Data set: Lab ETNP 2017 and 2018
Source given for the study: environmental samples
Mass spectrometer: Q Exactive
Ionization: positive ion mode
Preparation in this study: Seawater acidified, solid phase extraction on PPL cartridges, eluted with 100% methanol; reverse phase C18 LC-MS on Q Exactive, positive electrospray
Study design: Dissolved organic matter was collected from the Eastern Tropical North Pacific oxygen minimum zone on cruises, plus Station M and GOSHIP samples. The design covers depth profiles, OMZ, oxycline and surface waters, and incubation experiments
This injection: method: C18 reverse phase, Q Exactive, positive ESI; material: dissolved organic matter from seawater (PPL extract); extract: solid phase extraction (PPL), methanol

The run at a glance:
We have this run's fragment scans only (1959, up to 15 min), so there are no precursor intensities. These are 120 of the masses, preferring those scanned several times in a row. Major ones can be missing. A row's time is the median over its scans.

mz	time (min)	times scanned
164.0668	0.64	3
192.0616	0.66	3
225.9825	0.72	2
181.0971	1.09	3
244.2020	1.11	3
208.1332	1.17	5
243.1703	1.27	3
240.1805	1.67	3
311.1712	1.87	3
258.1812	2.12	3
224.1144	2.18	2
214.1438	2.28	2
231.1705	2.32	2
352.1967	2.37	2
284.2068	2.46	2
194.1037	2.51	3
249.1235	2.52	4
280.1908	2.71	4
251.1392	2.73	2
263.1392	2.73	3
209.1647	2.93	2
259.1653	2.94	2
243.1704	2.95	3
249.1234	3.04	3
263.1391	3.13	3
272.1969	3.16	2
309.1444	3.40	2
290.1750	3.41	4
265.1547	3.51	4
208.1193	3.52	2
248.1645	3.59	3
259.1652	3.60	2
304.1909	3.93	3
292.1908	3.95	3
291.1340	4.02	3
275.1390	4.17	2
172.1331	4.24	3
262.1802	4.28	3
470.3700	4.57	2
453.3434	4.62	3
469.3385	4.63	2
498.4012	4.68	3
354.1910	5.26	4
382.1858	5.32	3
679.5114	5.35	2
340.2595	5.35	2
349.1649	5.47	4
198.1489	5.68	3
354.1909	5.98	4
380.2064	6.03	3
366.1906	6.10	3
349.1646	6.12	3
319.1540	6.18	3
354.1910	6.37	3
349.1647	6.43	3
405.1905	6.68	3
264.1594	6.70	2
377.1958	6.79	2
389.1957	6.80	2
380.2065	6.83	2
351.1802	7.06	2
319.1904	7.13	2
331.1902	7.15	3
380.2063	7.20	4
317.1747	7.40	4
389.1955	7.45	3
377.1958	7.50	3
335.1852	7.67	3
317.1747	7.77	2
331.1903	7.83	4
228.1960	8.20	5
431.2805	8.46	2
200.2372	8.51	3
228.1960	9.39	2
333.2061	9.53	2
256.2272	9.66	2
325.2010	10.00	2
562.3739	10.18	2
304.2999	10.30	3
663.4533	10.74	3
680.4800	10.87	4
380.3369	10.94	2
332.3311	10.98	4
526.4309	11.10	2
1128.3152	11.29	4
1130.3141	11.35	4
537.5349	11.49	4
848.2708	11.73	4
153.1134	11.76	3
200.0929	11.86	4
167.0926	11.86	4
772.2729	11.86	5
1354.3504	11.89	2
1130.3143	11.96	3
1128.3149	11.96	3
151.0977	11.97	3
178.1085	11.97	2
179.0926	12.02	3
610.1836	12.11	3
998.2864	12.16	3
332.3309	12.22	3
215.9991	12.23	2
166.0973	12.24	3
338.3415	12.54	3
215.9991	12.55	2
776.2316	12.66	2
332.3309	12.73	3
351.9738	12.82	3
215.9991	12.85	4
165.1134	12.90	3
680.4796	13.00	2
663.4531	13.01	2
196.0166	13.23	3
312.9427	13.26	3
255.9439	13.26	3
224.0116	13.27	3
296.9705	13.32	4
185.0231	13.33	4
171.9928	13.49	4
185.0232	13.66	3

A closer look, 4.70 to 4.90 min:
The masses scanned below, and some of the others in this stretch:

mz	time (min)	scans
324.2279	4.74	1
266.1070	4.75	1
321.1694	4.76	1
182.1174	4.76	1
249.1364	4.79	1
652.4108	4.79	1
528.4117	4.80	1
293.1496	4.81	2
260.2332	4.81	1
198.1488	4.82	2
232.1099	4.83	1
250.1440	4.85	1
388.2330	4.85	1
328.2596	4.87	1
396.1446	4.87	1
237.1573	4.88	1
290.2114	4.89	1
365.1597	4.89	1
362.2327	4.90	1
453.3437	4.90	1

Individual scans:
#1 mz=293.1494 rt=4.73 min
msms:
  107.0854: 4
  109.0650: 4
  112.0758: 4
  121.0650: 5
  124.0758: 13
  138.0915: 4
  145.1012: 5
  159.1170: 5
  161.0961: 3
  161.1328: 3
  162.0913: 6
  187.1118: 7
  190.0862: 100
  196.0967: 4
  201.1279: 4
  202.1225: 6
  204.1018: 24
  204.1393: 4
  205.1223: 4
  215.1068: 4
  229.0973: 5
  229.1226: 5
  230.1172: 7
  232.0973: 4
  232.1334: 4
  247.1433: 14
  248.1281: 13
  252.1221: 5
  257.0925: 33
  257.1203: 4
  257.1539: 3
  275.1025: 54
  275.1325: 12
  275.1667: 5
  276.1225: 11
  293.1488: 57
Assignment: The ion is C15H21N2O4+. A better scan would help confirm this.
Fragment ions: m/z 121.0650 C8H9O+ | m/z 124.0758 C7H10NO+ | m/z 138.0915 C8H12NO+ | m/z 145.1012 C11H13+ | m/z 159.1170 C12H15+ | m/z 162.0913 C10H12NO+ | m/z 187.1118 C13H15O+ | m/z 190.0862 C11H12NO2+ | m/z 196.0967 C10H14NO3+ (loss of C5H7NO) | m/z 202.1225 C13H16NO+ (loss of C2H5NO3) | m/z 204.1018 C12H14NO2+ (loss of C3H7NO2) | m/z 205.1223 C13H17O2+ (loss of C2H4N2O2) | m/z 229.0973 C13H13N2O2+ | m/z 230.1172 C14H16NO2+ (loss of CH5NO2) | m/z 232.0973 C13H14NO3+ (loss of C2H7NO) | m/z 232.1334 C14H18NO2+ (loss of CH3NO2) | m/z 247.1433 C14H19N2O2+ (loss of CH2O2) | m/z 248.1281 C14H18NO3+ (loss of CH3NO) | m/z 276.1225 C15H18NO4+ (loss of NH3) | m/z 293.1488 C15H21N2O4+ (precursor)
Ranked candidates for C15H20N2O4 [M+H]+: Bripiodionen, CC(C)C1OC(=C2C(=O)C(CC(N)=O)N=C2O)C=CC1C, p=0.15 | Epiderstatin, CC1CC(C)C(O)=NC1=CC(=O)CC1CC(=O)N=C(O)C1, p=0.10 | CC1CC(C)C(O)=C(C(=N)CC2CC(=O)NC(=O)C2)C1=O, p=0.03 | none of these, p=0.72

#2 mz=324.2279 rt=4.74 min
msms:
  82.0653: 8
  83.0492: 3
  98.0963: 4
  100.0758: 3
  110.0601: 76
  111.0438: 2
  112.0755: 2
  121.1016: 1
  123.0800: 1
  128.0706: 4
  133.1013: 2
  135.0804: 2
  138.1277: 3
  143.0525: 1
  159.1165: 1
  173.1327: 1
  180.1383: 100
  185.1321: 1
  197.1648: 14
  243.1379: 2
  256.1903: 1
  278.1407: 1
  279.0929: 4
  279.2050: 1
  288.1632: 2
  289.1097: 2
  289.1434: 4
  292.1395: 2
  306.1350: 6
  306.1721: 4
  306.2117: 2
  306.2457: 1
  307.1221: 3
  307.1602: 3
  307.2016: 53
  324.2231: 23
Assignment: The ion is C17H30N3O3+.
Fragment ions: m/z 82.0653 C5H8N+ | m/z 110.0601 C6H8NO+ | m/z 180.1383 C11H18NO+ | m/z 197.1648 C11H21N2O+ | m/z 307.2016 C17H27N2O3+ (loss of NH3)

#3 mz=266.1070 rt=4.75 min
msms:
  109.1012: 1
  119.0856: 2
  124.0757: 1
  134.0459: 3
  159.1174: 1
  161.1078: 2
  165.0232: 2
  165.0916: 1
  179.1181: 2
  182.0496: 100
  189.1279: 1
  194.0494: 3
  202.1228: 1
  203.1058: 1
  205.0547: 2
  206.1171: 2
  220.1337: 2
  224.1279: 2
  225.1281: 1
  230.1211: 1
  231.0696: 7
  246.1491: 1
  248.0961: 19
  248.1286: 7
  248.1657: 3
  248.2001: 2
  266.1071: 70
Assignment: Likely CSc1nc(NCC=C(C)CO)c2[nH]cnc2n1 (C11H15N5OS, [M+H]+). Likely class: Imidazopyrimidines.
Fragment ions: m/z 182.0496 C6H8N5S+ (loss of C5H8O) | m/z 231.0696 C11H11N4S+ (loss of H2O + NH3) | m/z 248.0961 C11H14N5S+ (loss of H2O) | m/z 266.1071 C11H16N5OS+ (precursor)
Ranked candidates for C11H15N5OS [M+H]+: CSc1nc(NCC=C(C)CO)c2[nH]cnc2n1, p=0.79 | none of these, p=0.21

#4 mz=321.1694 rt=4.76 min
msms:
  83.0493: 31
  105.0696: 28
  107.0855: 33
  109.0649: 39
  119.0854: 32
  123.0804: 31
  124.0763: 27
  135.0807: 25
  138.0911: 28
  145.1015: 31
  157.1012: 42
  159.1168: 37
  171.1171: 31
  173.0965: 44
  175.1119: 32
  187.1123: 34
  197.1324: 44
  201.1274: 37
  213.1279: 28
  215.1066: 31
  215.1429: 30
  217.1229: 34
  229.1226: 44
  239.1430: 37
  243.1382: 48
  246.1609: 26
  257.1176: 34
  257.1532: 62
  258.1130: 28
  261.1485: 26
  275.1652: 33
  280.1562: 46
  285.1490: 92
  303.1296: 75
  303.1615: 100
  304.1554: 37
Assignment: Ion C18H25O5+, likely [M+H]+ of C18H24O5; structure open.
Fragment ions: m/z 83.0493 C5H7O+ | m/z 105.0696 C8H9+ | m/z 107.0855 C8H11+ | m/z 109.0649 C7H9O+ | m/z 119.0854 C9H11+ | m/z 123.0804 C8H11O+ | m/z 135.0807 C9H11O+ | m/z 145.1015 C11H13+ | m/z 157.1012 C12H13+ | m/z 159.1168 C12H15+ | m/z 171.1171 C13H15+ | m/z 173.0965 C12H13O+ | m/z 175.1119 C12H15O+ | m/z 187.1123 C13H15O+ | m/z 197.1324 C15H17+ | m/z 201.1274 C14H17O+ | m/z 213.1279 C15H17O+ | m/z 215.1066 C14H15O2+ | m/z 215.1429 C15H19O+ | m/z 217.1229 C14H17O2+ | m/z 229.1226 C15H17O2+ (loss of C3H8O3) | m/z 239.1430 C17H19O+ | m/z 243.1382 C16H19O2+ (loss of C2H6O3) | m/z 246.1609 C16H22O2+• | m/z 257.1176 C16H17O3+ | m/z 257.1532 C17H21O2+ (loss of CH2O2 + H2O) | m/z 261.1485 C16H21O3+ (loss of C2H4O2) | m/z 275.1652 C17H23O3+ (loss of CH2O2) | m/z 285.1490 C18H21O3+ (loss of 2 H2O)

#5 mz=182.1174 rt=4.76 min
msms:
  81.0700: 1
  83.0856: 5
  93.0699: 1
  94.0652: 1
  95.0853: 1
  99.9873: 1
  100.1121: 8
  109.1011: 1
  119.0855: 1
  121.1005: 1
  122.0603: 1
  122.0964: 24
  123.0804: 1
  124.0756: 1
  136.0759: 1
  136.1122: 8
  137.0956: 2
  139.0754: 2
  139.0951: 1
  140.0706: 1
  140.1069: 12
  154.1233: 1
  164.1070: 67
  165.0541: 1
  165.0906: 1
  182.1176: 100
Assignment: Ion C10H16NO2+, likely [M+H]+ of C10H15NO2; structure open.
Fragment ions: m/z 83.0856 C6H11+ (loss of C4H5NO2) | m/z 100.1121 C6H14N+ (loss of C4H2O2) | m/z 122.0964 C8H12N+ (loss of C2H4O2) | m/z 136.1122 C9H14N+ (loss of CH2O2) | m/z 140.1069 C8H14NO+ (loss of C2H2O) | m/z 164.1070 C10H14NO+ (loss of H2O) | m/z 182.1176 C10H16NO2+ (precursor)

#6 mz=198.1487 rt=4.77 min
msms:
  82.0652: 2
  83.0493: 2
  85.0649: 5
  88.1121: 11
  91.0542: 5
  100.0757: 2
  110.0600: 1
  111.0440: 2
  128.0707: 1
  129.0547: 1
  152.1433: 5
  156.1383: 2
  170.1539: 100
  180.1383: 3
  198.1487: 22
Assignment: The ion is C11H20NO2+.
Fragment ions: m/z 85.0649 C5H9O+ | m/z 88.1121 C5H14N+ | m/z 91.0542 C7H7+ | m/z 152.1433 C10H18N+ (loss of CH2O2) | m/z 170.1539 C10H20NO+ (loss of CO) | m/z 198.1487 C11H20NO2+ (precursor)

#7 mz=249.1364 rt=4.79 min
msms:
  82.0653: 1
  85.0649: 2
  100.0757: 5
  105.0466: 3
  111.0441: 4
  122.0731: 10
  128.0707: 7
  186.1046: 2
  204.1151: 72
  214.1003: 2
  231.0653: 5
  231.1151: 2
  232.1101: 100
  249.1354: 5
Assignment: Ion C11H22ClN2O2+, likely [M+H]+ of C11H21ClN2O2; structure open. Likely class: Fatty Acyls.
Fragment ions: m/z 100.0757 C5H10NO+ | m/z 111.0441 C6H7O2+ | m/z 122.0731 C5H13ClN+ | m/z 128.0707 C6H10NO2+ | m/z 204.1151 C10H19ClNO+ (loss of CH3NO) | m/z 232.1101 C11H19ClNO2+ (loss of NH3) | m/z 249.1354 C11H22ClN2O2+ (precursor)
Ranked candidates for C11H21ClN2O2 [M+H]+: NC(=O)CCCCC(=O)NCCCCCCl (in silico), p=0.21 | none of these, p=0.79

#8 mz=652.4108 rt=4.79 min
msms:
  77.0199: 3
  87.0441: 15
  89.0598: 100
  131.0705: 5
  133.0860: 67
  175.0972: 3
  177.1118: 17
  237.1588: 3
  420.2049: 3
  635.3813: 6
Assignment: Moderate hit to HO-PEG14-OH, C(COCCOCCOCCOCCOCCO)OCCOCCOCCOCCOCCOCCOCCOCCO; C28H58O15 as [M+NH4]+. The formula is firmer than the structure.
Fragment ions: m/z 87.0441 C4H7O2+ | m/z 89.0598 C4H9O2+ | m/z 131.0705 C6H11O3+ | m/z 133.0860 C6H13O3+ | m/z 175.0972 C8H15O4+ | m/z 177.1118 C8H17O4+

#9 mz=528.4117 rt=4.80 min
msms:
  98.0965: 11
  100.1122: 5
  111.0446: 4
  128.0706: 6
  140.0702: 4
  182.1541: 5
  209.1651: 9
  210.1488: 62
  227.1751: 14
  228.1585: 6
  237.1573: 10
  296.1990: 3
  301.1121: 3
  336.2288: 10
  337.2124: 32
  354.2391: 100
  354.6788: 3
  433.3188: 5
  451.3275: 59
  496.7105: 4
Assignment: Low-mass fragments fit 128.0706 C6H10NO2+, 100.1122 C6H14N+, 98.0965 C6H12N+. Formula: undetermined. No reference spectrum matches.

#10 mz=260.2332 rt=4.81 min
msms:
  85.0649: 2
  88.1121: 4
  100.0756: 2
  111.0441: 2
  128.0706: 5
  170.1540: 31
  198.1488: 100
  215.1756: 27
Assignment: Losses from the precursor: C2H7N to 215.1756. Low-mass fragments fit 170.1540 C10H20NO+. Formula candidates: C13H30N3O2+ 0.23. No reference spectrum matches.

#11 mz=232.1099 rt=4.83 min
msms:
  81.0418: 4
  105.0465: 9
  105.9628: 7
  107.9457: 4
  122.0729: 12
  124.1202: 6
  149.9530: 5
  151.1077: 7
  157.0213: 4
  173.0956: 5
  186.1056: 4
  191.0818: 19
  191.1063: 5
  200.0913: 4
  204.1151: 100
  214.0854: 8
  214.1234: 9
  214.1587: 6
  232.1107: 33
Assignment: Comes out with scan 7, and together they fit one molecule, C11H21ClN2O2, as [M+H]+ there and [M+H-NH3]+ here. So this ion is probably C11H19ClNO2+.
Fragment ions: m/z 105.0465 C5H10Cl+ | m/z 122.0729 C5H13ClN+ | m/z 204.1151 C10H19ClNO+ (loss of CO) | m/z 232.1107 C11H19ClNO2+ (precursor)

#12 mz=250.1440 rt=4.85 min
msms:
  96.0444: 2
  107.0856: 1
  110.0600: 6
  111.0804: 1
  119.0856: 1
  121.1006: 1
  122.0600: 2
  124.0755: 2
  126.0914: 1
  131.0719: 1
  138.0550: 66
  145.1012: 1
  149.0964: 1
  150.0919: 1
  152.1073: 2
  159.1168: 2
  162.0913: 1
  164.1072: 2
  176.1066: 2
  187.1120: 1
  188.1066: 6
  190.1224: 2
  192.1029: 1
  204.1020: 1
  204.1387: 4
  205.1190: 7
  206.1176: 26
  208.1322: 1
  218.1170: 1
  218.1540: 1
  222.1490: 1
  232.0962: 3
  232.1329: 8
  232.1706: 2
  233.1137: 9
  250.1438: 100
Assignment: The ion is C14H20NO3+.
Fragment ions: m/z 110.0600 C6H8NO+ | m/z 138.0550 C7H8NO2+ | m/z 188.1066 C12H14NO+ (loss of C2H6O2) | m/z 204.1387 C13H18NO+ (loss of CH2O2) | m/z 206.1176 C12H16NO2+ (loss of C2H4O) | m/z 232.1329 C14H18NO2+ (loss of H2O) | m/z 250.1438 C14H20NO3+ (precursor)

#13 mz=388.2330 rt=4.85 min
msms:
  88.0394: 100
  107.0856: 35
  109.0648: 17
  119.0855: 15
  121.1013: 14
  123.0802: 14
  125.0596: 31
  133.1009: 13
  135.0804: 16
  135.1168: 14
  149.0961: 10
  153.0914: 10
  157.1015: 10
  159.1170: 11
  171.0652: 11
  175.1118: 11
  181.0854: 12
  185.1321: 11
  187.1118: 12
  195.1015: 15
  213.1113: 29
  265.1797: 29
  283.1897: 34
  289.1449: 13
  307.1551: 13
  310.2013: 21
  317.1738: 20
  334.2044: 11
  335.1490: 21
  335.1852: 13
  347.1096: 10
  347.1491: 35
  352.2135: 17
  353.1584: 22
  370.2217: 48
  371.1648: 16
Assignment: Ion formula probably C19H34NO7+.
Fragment ions: m/z 88.0394 C3H6NO2+ | m/z 107.0856 C8H11+ | m/z 109.0648 C7H9O+ | m/z 119.0855 C9H11+ | m/z 121.1013 C9H13+ | m/z 123.0802 C8H11O+ | m/z 125.0596 C7H9O2+ | m/z 133.1009 C10H13+ | m/z 135.0804 C9H11O+ | m/z 135.1168 C10H15+ | m/z 149.0961 C10H13O+ | m/z 153.0914 C9H13O2+ | m/z 157.1015 C12H13+ | m/z 159.1170 C12H15+ | m/z 171.0652 C8H11O4+ | m/z 175.1118 C12H15O+ | m/z 181.0854 C10H13O3+ | m/z 185.1321 C14H17+ | m/z 187.1118 C13H15O+ | m/z 195.1015 C11H15O3+ | m/z 213.1113 C11H17O4+ | m/z 265.1797 C16H25O3+ | m/z 283.1897 C16H27O4+ | m/z 307.1551 C17H23O5+ | m/z 310.2013 C17H28NO4+ (loss of C2H6O3) | m/z 317.1738 C19H25O4+ | m/z 335.1852 C19H27O5+ (loss of 2 H2O + NH3) | m/z 370.2217 C19H32NO6+ (loss of H2O)

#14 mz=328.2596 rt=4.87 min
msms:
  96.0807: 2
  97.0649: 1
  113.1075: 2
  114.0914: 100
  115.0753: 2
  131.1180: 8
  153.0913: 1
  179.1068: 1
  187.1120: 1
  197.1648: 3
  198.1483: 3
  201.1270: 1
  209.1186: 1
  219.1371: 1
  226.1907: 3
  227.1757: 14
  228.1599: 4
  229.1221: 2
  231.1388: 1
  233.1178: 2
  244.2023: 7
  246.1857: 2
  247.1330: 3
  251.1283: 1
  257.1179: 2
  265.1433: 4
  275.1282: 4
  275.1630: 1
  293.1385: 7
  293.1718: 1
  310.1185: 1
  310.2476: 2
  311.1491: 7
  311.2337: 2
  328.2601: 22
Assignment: Ion C17H34N3O3+, likely [M+H]+ of C17H33N3O3; structure open. Likely class: Fatty Acyls.
Fragment ions: m/z 114.0914 C6H12NO+ | m/z 131.1180 C6H15N2O+ | m/z 227.1757 C12H23N2O2+ | m/z 228.1599 C12H22NO3+ | m/z 244.2023 C12H26N3O2+ (loss of C5H8O) | m/z 328.2601 C17H34N3O3+ (precursor)

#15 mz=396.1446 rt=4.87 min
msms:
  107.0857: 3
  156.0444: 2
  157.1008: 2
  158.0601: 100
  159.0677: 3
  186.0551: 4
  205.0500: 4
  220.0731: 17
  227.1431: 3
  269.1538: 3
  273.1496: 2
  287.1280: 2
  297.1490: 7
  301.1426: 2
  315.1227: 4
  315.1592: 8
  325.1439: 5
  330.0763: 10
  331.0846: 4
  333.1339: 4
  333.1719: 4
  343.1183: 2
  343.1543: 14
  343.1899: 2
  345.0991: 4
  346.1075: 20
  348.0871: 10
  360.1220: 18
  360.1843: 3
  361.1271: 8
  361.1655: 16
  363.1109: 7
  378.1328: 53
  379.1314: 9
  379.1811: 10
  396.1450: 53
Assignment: The ion is C22H22NO6+.
Fragment ions: m/z 158.0601 C10H8NO+ | m/z 186.0551 C11H8NO2+ | m/z 205.0500 C11H9O4+ | m/z 220.0731 C12H12O4+• | m/z 297.1490 C19H21O3+ (loss of C3HNO3) | m/z 325.1439 C20H21O4+ (loss of C2HNO2) | m/z 330.0763 C20H12NO4+ | m/z 346.1075 C21H16NO4+ | m/z 348.0871 C20H14NO5+ | m/z 360.1220 C22H18NO4+ (loss of 2 H2O) | m/z 378.1328 C22H20NO5+ (loss of H2O) | m/z 396.1450 C22H22NO6+ (precursor)

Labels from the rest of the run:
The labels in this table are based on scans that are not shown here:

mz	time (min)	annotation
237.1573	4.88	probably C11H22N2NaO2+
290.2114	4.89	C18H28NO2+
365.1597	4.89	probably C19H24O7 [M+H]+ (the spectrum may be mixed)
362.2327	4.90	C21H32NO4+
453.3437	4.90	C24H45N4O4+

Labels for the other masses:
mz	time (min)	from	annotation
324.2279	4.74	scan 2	C17H30N3O3+
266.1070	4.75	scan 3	likely CSc1nc(NCC=C(C)CO)c2[nH]cnc2n1, C11H15N5OS [M+H]+
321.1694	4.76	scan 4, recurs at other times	probably C18H24O5 [M+H]+ (perhaps background, or a peak's tail)
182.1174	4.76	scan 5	probably C10H15NO2 [M+H]+
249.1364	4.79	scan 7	probably C11H21ClN2O2 [M+H]+
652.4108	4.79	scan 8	tentatively HO-PEG14-OH or an isomer, C28H58O15 [M+NH4]+, usually a lab contaminant
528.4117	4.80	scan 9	unlabelled
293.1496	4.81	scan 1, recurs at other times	probably C15H21N2O4+ (perhaps background, or a peak's tail)
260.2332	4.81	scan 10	unlabelled
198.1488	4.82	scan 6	C11H20NO2+
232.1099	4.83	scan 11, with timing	probably [M+H-NH3]+ of the molecule that gives 249.1364 (C11H21ClN2O2)
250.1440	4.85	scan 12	C14H20NO3+
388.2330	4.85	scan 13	tentatively C19H34NO7+
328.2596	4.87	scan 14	probably C17H33N3O3 [M+H]+
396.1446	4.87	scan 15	C22H22NO6+

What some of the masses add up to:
- At 4.79 min, 2 masses probably come from one molecule, C11H21ClN2O2: 249.1364 [M+H]+ and 232.1099 [M+H-NH3]+.